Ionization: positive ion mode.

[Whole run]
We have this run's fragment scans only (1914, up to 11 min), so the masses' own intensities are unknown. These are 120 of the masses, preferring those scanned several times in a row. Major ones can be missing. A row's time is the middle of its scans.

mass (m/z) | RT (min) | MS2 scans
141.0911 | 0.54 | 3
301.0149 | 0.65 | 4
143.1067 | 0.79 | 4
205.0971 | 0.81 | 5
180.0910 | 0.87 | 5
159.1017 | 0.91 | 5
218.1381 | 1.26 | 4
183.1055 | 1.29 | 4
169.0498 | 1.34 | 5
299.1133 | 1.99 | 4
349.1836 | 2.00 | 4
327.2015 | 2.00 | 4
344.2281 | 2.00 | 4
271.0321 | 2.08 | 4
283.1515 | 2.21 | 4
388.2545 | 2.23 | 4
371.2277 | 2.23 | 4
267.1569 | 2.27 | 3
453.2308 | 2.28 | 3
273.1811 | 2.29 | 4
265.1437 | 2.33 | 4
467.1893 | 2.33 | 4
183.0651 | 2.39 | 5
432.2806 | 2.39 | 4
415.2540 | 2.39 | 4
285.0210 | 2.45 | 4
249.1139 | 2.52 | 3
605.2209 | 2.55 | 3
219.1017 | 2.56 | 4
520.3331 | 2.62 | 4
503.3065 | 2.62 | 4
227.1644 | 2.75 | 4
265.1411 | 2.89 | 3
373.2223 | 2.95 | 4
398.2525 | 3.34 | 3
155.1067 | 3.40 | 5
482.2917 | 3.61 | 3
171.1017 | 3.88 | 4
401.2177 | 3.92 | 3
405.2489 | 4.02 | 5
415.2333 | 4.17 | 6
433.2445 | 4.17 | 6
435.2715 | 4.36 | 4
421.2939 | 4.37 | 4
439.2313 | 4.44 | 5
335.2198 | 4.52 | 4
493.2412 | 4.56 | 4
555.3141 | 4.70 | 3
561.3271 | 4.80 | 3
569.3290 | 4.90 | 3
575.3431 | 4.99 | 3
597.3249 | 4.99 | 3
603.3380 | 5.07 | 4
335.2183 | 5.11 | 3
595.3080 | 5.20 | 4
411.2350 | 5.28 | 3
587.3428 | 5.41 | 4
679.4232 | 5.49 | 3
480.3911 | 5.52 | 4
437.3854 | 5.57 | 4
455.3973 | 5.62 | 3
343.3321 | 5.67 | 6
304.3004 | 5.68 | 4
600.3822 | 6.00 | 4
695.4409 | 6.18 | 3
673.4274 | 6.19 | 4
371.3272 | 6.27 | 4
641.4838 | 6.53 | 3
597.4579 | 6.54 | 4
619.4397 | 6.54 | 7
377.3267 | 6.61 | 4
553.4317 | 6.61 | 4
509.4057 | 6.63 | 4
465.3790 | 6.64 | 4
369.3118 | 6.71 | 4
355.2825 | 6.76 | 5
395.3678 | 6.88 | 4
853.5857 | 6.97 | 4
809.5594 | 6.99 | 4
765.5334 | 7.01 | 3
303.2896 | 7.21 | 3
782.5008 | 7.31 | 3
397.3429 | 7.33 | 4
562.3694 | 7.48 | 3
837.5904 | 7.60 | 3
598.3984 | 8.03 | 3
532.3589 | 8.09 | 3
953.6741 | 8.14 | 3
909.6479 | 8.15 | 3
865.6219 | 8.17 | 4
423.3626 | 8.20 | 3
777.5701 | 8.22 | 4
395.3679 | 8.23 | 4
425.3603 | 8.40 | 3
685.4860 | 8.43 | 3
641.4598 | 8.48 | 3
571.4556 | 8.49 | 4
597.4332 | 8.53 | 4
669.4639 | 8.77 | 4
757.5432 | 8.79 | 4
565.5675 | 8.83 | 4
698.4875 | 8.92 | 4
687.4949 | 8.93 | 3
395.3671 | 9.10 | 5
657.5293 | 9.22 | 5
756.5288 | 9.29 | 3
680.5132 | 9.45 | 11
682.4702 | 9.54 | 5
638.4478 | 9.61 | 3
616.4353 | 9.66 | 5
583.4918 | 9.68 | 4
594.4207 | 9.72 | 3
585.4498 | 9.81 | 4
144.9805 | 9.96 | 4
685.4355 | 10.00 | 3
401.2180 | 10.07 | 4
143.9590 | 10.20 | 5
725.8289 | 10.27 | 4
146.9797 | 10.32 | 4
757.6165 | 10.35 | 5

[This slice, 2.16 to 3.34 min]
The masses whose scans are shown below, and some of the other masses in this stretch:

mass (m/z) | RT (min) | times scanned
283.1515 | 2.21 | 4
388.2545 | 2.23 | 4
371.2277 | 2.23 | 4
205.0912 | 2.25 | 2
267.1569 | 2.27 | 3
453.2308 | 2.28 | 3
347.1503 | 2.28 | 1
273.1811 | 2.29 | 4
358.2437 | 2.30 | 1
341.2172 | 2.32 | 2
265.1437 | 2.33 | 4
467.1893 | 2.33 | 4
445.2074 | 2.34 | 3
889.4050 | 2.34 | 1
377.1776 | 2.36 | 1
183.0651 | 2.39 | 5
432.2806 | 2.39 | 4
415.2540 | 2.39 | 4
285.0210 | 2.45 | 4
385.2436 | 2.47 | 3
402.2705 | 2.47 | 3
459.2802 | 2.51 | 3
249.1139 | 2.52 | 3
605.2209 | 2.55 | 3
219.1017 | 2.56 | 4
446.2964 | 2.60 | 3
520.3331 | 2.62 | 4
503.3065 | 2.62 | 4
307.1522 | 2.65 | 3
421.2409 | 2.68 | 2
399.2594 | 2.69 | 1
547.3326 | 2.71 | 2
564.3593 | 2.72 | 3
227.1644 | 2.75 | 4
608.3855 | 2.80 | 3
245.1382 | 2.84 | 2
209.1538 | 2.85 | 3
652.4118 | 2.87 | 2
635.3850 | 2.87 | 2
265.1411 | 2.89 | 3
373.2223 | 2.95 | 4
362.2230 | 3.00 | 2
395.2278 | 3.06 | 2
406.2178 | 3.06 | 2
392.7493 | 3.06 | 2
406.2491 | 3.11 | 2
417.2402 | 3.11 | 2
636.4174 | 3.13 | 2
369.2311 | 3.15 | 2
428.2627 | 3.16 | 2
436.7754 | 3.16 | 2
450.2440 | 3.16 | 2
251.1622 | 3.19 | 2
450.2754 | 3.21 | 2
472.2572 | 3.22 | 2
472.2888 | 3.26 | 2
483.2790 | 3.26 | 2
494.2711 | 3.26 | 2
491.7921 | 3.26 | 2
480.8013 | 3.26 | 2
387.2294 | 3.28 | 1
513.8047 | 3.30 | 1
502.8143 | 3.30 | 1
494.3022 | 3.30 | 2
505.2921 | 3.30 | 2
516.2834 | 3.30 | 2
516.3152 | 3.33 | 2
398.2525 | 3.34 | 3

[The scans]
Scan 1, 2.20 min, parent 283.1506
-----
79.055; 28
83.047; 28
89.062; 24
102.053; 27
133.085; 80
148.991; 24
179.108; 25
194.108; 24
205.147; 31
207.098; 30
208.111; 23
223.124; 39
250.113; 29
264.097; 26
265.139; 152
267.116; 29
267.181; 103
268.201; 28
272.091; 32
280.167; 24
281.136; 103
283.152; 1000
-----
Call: Ion formula probably C13H24NaO5+. This scan alone may not settle the call.

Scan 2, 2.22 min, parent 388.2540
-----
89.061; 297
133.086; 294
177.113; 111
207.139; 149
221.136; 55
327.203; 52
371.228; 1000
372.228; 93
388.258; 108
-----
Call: [M+NH4]+ of C16H34O9, probably Octaethylene glycol, OCCOCCOCCOCCOCCOCCOCCOCCO. This scan alone may not settle the call.
Structure candidates for C16H34O9 [M+NH4]+, most likely first: 0.78 Octaethylene glycol, OCCOCCOCCOCCOCCOCCOCCOCCO | 0.22 none of these
Peak formulas, by exact mass: 89.061 = C4H9O2+ (*CCOCCO) | 207.139 = C13H19O2+ | 327.203 = C14H31O8+ (*OCCOCCOCCOCCOCCOCCOCCO) | 371.228 = C16H35O9+ | 388.258 = C16H38NO9+ (precursor)

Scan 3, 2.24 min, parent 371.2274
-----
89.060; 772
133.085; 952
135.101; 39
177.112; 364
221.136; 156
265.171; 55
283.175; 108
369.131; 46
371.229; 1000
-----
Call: Elutes with scan 2, and the two masses fit one molecule, C16H34O9, as [M+NH4]+ there and [M+H]+ here. That would make the ion C16H35O9+.
Peak formulas, by exact mass: 89.060 = C4H9O2+ | 135.101 = C6H15O3+ | 283.175 = C12H27O7+ | 371.229 = C16H35O9+ (precursor)

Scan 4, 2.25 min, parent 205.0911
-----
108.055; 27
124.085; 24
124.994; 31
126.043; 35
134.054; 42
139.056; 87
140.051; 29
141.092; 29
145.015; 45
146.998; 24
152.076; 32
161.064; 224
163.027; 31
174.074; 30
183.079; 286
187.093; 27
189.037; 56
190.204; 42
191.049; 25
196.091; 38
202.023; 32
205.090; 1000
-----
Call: By mass alone: 141.092 C8H13O2+. Formula: undetermined. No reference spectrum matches.

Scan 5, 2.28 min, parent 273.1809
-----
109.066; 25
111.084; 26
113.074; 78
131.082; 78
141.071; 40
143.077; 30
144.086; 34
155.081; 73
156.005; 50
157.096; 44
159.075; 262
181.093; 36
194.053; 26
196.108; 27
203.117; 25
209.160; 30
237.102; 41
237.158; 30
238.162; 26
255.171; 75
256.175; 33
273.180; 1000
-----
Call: Ion formula probably C13H25N2O4+. This scan alone may not settle the call.

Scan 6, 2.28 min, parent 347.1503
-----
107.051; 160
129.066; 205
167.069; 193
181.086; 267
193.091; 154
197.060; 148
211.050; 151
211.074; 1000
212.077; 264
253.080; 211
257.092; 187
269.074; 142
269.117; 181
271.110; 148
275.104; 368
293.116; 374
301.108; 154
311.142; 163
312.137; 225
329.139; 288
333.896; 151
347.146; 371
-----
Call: Ion formula probably C19H23O6+. This scan alone may not settle the call.

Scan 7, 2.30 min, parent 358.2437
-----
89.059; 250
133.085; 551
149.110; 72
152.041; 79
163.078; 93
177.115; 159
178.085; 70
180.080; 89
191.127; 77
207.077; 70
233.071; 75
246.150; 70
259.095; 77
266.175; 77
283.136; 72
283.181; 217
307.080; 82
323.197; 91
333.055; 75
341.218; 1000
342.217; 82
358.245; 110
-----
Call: C15H36NO8+; most likely C15H32O8 as [M+NH4]+. No structure assigned. Likely class: Organooxygen compounds. This scan alone may not settle the call.
Structure candidates for C15H32O8 [M+NH4]+, most likely first: 0.40 COCCOCCOCCOCCOCCOCCOCCO | 0.22 OCCCOCCOCCOCCOCCOCCOCCO | 0.03 CC(O)COCCOCCOCCOCCOCCOCCO | 0.35 none of these
Peak formulas, by exact mass: 89.059 = C4H9O2+ | 191.127 = C9H19O4+ | 341.218 = C15H33O8+ | 358.245 = C15H36NO8+ (precursor)

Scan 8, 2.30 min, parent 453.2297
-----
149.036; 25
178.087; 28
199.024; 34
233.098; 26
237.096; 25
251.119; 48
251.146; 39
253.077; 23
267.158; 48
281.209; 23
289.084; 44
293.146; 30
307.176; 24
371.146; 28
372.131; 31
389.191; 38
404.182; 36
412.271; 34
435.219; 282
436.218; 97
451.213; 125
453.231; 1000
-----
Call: Ion formula probably C25H30FN4O3+.
Peak formulas, by exact mass: 149.036 = C4H6FN2O3+ | 178.087 = C7H13FNO3+ | 233.098 = C14H14FO2+ | 253.077 = C15H10FN2O+ | 267.158 = C13H21N3O3+• | 289.084 = C17H11N3O2+• | 293.146 = C19H18FN2+ | 307.176 = C15H23N4O3+ | 389.191 = C24H24FN3O+• | 435.219 = C25H28FN4O2+ | 453.231 = C25H30FN4O3+ (precursor)

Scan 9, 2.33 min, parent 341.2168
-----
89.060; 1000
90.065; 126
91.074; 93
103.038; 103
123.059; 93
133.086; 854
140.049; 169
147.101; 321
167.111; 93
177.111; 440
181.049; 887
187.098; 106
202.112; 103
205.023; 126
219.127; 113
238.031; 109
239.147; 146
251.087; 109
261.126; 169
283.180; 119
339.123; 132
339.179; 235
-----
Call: Appears at about the same time as scan 7, and the two masses fit one molecule, C15H32O8, as [M+NH4]+ there and [M+H]+ here. That would make the ion C15H33O8+.

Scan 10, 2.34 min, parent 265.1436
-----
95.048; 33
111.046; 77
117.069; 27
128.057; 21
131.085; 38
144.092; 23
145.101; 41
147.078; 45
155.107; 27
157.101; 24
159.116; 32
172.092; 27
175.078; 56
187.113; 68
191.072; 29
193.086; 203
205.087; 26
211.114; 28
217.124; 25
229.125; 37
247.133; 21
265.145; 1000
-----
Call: The ion is C15H21O4+. This scan alone may not settle the call.

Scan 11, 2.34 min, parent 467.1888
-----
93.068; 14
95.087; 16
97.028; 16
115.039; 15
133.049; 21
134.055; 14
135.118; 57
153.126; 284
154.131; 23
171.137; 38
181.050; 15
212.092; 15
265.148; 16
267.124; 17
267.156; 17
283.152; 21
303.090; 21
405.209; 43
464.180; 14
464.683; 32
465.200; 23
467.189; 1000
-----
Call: Ion formula probably C21H32NaO10+. This scan alone may not settle the call.
Peak formulas, by exact mass: 97.028 = C5H5O2+ | 115.039 = C5H7O3+ | 153.126 = C8H18NaO+ | 181.050 = C9H9O4+ | 267.156 = C13H24NaO4+ | 283.152 = C13H24NaO5+ | 467.189 = C21H32NaO10+ (precursor)

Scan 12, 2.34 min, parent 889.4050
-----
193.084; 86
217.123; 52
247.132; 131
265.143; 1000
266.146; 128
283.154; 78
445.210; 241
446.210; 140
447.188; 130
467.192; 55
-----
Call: Ion formula probably C42H65O20+.
Peak formulas, by exact mass: 217.123 = C14H17O2+ | 247.132 = C15H19O3+ | 265.143 = C15H21O4+ | 283.154 = C15H23O5+ | 446.210 = C28H30O5+• | 447.188 = C20H31O11+ | 467.192 = C23H31O10+

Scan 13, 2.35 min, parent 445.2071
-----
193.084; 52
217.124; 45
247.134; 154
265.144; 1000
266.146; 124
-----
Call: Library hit: CC(C=CC1(O)C2(C)COC1(C)CC(OC1OC(CO)C(O)C(O)C1O)C2)=CC(=O)O; C21H32O10; [M+H]+. No standard was run, so an isomer is possible. (Lipids and lipid-like molecules > Prenol lipids).
Peak formulas, by exact mass: 247.134 = C15H19O3+ | 265.144 = C15H21O4+

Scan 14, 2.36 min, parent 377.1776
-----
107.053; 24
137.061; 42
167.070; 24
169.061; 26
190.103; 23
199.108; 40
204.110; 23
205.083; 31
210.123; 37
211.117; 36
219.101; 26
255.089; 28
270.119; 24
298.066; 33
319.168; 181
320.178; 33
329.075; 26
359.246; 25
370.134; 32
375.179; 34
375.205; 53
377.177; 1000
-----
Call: By mass alone: 169.061 C7H9N2O3+. Formula: undetermined. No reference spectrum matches.

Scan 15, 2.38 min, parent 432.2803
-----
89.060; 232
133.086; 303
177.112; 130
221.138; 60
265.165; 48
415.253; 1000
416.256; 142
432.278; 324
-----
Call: [M+NH4]+ of C18H38O10, probably Nonaethylene glycol, OCCOCCOCCOCCOCCOCCOCCOCCOCCO. Likely class: Organooxygen compounds.
Structure candidates for C18H38O10 [M+NH4]+, most likely first: 0.87 Nonaethylene glycol, OCCOCCOCCOCCOCCOCCOCCOCCOCCO | 0.13 none of these
Peak formulas, by exact mass: 89.060 = C4H9O2+ (*CCOCCO) | 221.138 = C10H21O5+ (*CCOCCOCCOCCOCCO) | 415.253 = C18H39O10+ | 432.278 = C18H42NO10+ (precursor)

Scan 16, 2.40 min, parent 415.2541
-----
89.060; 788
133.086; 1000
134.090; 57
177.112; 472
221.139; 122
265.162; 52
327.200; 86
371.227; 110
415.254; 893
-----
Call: Appears at about the same time as scan 15, and together they fit one molecule, C18H38O10, as [M+NH4]+ there and [M+H]+ here. [M+H]+, C18H38O10, O(CCOCCOCCOCCO)CCOCCOCCOCCOCCO, Nonaethylene glycol [level 2].
Peak formulas, by exact mass: 89.060 = C4H9O2+ (*CCOCCO) | 221.139 = C10H21O5+ (*CCOCCOCCOCCOCCO) | 371.227 = C16H35O9+ | 415.254 = C18H39O10+ (precursor)

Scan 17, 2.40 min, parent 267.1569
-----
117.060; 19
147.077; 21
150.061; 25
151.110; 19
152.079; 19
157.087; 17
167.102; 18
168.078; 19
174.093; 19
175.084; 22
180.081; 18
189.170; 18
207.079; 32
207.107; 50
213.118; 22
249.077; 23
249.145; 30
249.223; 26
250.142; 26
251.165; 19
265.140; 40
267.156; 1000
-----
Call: Ion formula probably C13H24NaO4+. This scan alone may not settle the call.

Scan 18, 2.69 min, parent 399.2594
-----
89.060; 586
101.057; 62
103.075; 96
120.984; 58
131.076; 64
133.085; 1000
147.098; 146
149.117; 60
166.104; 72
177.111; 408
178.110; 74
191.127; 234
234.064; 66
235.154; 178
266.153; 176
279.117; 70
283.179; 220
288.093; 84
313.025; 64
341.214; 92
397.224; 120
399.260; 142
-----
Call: C18H39O9+; most likely C18H38O9 as [M+H]+. No structure assigned.
Structure candidates for C18H38O9 [M+H]+, most likely first: 0.21 OCCOCCOCCOCCCOCCCOCCOCCOCCO | 0.16 COCCOCCOCCOCCOCCOCCOCCOCCOC | 0.15 OCCOCCOCCOCCCCOCCOCCOCCOCCO | 0.06 3,6,9,12,15,18,21,24-octaoxahexacosan-1-ol, CCOCCOCCOCCOCCOCCOCCOCCOCCO | 0.42 none of these
Peak formulas, by exact mass: 89.060 = C4H9O2+ | 103.075 = C5H11O2+ | 149.117 = C7H17O3+ | 191.127 = C9H19O4+ | 235.154 = C11H23O5+ | 399.260 = C18H39O9+ (precursor)

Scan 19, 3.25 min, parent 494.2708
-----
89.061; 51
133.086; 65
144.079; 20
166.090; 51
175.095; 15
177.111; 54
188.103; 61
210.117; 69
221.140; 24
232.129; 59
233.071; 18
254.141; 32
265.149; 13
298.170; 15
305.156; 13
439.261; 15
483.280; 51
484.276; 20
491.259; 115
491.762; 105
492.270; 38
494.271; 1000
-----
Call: Ion formula probably C24H41NNaO8+. This ion alone may not settle the call.

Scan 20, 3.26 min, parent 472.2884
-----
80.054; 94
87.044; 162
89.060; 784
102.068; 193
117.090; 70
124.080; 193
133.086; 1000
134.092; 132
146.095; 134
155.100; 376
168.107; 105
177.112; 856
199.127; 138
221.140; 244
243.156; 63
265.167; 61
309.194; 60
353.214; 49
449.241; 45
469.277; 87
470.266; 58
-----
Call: Ion formula probably C24H42NO8+. This scan alone may not settle the call.
Peak formulas, by exact mass: 87.044 = C4H7O2+ | 89.060 = C4H9O2+

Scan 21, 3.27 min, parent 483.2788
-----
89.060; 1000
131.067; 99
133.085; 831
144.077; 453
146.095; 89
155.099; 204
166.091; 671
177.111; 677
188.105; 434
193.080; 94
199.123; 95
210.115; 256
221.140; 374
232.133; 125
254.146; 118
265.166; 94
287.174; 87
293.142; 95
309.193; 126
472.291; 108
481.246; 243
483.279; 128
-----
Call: By mass alone: 144.077 C5H10N3O2+, 89.060 C4H9O2+. Commonly read as 89.060 (polyethylene glycol unit), though other structures fit. Formula: undetermined. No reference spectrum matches.

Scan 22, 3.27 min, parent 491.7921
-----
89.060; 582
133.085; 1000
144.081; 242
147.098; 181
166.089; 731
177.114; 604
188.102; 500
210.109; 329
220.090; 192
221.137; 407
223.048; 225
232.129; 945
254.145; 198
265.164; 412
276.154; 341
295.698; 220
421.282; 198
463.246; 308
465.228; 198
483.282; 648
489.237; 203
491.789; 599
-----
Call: By mass alone: 144.081 C10H10N+, 89.060 C4H9O2+. Commonly read as 89.060 (polyethylene glycol unit), though other structures fit. Formula: undetermined. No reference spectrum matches.

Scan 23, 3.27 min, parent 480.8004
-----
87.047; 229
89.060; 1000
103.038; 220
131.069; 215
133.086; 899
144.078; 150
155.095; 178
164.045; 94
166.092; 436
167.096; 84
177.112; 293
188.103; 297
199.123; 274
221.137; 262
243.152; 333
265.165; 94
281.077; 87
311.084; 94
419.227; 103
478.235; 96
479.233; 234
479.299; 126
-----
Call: By mass alone: 89.060 C4H9O2+. Commonly read as 89.060 (polyethylene glycol unit), though other structures fit. Formula: undetermined. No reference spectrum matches.

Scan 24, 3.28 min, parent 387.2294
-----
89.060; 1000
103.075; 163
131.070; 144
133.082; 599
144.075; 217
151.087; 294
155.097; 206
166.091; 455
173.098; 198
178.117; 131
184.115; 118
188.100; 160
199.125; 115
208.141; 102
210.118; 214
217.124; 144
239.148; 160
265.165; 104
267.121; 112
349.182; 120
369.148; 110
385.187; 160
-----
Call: By mass alone: 151.087 C8H11N2O+, 89.060 C4H9O2+. Commonly read as 89.060 (polyethylene glycol unit), though other structures fit. Formula: undetermined. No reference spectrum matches.

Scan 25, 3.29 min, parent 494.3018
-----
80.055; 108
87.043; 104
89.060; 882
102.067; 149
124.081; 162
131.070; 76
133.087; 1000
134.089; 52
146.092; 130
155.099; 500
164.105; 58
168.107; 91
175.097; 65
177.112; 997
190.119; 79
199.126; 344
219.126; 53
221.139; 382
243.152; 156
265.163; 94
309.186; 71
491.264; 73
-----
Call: By mass alone: 146.092 C5H12N3O2+, 131.070 C6H11O3+, 89.060 C4H9O2+. Commonly read as 89.060 (polyethylene glycol unit), though other structures fit. Formula: undetermined. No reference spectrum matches.

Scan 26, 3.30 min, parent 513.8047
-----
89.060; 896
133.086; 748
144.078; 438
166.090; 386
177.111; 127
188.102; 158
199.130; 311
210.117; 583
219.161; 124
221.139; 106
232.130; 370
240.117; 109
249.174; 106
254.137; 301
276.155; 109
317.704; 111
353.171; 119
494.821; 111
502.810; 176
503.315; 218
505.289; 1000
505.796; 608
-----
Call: By mass alone: 89.060 C4H9O2+. Commonly read as 89.060 (polyethylene glycol unit), though other structures fit. Formula: undetermined. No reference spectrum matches.

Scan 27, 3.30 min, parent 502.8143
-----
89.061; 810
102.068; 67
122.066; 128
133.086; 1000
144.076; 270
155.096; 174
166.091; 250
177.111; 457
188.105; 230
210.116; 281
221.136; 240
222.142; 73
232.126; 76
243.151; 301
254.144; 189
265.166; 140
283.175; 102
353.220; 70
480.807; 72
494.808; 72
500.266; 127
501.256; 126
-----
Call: By mass alone: 144.076 C5H10N3O2+. Formula: undetermined. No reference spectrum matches.

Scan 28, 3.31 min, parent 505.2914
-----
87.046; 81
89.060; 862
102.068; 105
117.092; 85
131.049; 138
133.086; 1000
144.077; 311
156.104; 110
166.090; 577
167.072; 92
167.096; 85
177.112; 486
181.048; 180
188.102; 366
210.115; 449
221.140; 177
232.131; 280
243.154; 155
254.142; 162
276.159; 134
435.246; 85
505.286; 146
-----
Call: By mass alone: 144.077 C5H10N3O2+, 117.092 C6H13O2+, 89.060 C4H9O2+. Commonly read as 89.060 (polyethylene glycol unit), though other structures fit. Formula: undetermined. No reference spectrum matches.

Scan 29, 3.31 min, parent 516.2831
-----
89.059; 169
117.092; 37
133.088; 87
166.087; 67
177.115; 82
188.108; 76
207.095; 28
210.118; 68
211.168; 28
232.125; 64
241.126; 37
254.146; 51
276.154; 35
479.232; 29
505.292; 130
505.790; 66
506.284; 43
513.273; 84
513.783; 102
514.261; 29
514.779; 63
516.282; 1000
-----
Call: Ion formula probably C22H46NO10S+. This scan alone may not settle the call.

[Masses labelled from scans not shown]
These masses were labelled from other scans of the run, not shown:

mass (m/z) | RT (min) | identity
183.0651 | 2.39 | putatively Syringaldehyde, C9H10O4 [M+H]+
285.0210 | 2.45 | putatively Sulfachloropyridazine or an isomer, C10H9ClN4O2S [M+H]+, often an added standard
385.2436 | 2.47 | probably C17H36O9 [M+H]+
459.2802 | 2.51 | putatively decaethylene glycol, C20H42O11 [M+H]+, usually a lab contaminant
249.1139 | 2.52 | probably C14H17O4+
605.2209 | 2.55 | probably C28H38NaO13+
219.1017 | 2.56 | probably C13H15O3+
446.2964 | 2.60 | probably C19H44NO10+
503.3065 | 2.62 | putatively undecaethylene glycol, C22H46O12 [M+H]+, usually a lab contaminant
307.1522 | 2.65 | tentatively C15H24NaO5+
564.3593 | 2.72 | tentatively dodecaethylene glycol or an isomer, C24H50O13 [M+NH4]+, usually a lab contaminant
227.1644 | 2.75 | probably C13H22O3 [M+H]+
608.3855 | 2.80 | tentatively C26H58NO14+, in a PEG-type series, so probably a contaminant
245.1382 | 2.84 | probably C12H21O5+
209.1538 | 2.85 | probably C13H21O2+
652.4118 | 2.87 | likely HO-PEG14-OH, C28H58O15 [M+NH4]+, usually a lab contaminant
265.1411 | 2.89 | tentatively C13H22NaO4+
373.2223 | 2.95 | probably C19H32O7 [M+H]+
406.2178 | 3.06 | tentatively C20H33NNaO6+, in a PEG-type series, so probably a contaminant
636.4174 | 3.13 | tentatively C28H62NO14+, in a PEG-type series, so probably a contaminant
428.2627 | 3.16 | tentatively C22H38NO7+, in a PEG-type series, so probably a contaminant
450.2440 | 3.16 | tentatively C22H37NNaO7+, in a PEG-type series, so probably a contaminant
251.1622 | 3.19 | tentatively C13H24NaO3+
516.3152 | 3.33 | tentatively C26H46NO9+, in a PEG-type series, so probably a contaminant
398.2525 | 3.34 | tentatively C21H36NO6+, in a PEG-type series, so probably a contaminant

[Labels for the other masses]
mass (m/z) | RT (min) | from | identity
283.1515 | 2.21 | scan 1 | tentatively C13H24NaO5+
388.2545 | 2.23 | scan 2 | likely Octaethylene glycol, C16H34O9 [M+NH4]+, usually a lab contaminant
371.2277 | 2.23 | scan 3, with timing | probably [M+H]+ of the molecule that gives 388.2545 (likely Octaethylene glycol), usually a lab contaminant
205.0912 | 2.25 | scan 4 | no label
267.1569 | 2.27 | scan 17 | tentatively C13H24NaO4+
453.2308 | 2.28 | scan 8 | tentatively C25H30FN4O3+
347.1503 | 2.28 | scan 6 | tentatively C19H23O6+
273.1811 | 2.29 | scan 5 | tentatively C13H25N2O4+
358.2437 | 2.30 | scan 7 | probably C15H32O8 [M+NH4]+
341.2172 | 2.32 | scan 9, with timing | probably [M+H]+ of the molecule that gives 358.2437 (C15H32O8)
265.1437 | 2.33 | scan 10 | probably C15H21O4+
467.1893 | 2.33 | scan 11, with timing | probably [M+Na]+ of the molecule that gives 445.2074 (C21H32O10)
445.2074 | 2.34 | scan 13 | putatively CC(C=CC1(O)C2(C)COC1(C)CC(OC1OC(CO)C(O)C(O)C1O)C2)=CC(=O)O or an isomer, C21H32O10 [M+H]+
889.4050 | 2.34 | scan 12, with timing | probably [2M+H]+ of the molecule that gives 445.2074 (C21H32O10)
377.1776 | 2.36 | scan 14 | no label
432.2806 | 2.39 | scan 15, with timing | probably [M+NH4]+ of the molecule that gives 415.2540 (putatively Nonaethylene glycol), usually a lab contaminant
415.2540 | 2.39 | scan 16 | putatively Nonaethylene glycol, C18H38O10 [M+H]+, usually a lab contaminant
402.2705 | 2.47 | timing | probably [M+NH4]+ of the molecule that gives 385.2436 (C17H36O9)
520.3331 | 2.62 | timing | probably [M+NH4]+ of the molecule that gives 503.3065 (putatively undecaethylene glycol), usually a lab contaminant
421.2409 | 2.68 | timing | probably [M+Na]+ of the molecule that gives 399.2594 (C18H38O9)
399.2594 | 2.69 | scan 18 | probably C18H38O9 [M+H]+
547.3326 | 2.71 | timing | probably [M+H]+ of the molecule that gives 564.3593 (tentatively dodecaethylene glycol or an isomer), usually a lab contaminant
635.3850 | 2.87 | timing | probably [M+H]+ of the molecule that gives 652.4118 (likely HO-PEG14-OH), usually a lab contaminant
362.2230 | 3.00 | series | probably an ethoxylated polymer, one of a series 44.026 Da apart in neutral mass
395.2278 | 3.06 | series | probably an ethoxylated polymer, one of a series 44.026 Da apart in neutral mass
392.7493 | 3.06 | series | probably an ethoxylated polymer, one of a series 44.026 Da apart in neutral mass
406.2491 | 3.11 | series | probably an ethoxylated polymer, one of a series 44.026 Da apart in neutral mass
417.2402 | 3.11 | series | probably an ethoxylated polymer, one of a series 44.026 Da apart in neutral mass
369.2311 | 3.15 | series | probably an ethoxylated polymer, one of a series 44.026 Da apart in neutral mass
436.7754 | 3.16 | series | probably an ethoxylated polymer, one of a series 44.026 Da apart in neutral mass
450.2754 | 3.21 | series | probably an ethoxylated polymer, one of a series 44.026 Da apart in neutral mass
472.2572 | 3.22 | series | probably an ethoxylated polymer, one of a series 44.026 Da apart in neutral mass
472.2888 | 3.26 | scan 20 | tentatively C24H42NO8+, in a PEG-type series, so probably a contaminant
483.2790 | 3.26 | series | probably an ethoxylated polymer, one of a series 44.026 Da apart in neutral mass
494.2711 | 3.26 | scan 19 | tentatively C24H41NNaO8+, in a PEG-type series, so probably a contaminant
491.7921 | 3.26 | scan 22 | no label
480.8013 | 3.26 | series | probably an ethoxylated polymer, one of a series 44.026 Da apart in neutral mass
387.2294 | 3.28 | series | probably an ethoxylated polymer, one of a series 44.026 Da apart in neutral mass
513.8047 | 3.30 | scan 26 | no label
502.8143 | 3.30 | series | probably an ethoxylated polymer, one of a series 44.026 Da apart in neutral mass
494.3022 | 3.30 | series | probably an ethoxylated polymer, one of a series 44.026 Da apart in neutral mass
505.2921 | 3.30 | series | probably an ethoxylated polymer, one of a series 44.026 Da apart in neutral mass
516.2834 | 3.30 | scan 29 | tentatively C22H46NO10S+, in a PEG-type series, so probably a contaminant

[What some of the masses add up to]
- At 2.23 min, 2 masses probably come from one molecule, likely Octaethylene glycol (C16H34O9), usually a lab contaminant: 388.2545 [M+NH4]+ and 371.2277 [M+H]+.
- At 2.30 min, 2 masses probably come from one molecule, C15H32O8: 358.2437 [M+NH4]+ and 341.2172 [M+H]+.
- At 2.34 min, 3 masses probably come from one molecule, putatively CC(C=CC1(O)C2(C)COC1(C)CC(OC1OC(CO)C(O)C(O)C1O)C2)=CC(=O)O or an isomer (C21H32O10): 445.2074 [M+H]+, 467.1893 [M+Na]+ and 889.4050 [2M+H]+.
- At 2.39 min, 2 masses probably come from one molecule, putatively Nonaethylene glycol (C18H38O10), usually a lab contaminant: 415.2540 [M+H]+ and 432.2806 [M+NH4]+.
- At 2.47 min, 2 masses probably come from one molecule, C17H36O9: 385.2436 [M+H]+ and 402.2705 [M+NH4]+.
- At 2.62 min, 2 masses probably come from one molecule, putatively undecaethylene glycol (C22H46O12), usually a lab contaminant: 503.3065 [M+H]+ and 520.3331 [M+NH4]+.
- At 2.69 min, 2 masses probably come from one molecule, C18H38O9: 399.2594 [M+H]+ and 421.2409 [M+Na]+.
- At 2.72 min, 2 masses probably come from one molecule, tentatively dodecaethylene glycol or an isomer (C24H50O13), usually a lab contaminant: 564.3593 [M+NH4]+ and 547.3326 [M+H]+.
- At 2.87 min, 2 masses probably come from one molecule, likely HO-PEG14-OH (C28H58O15), usually a lab contaminant: 652.4118 [M+NH4]+ and 635.3850 [M+H]+.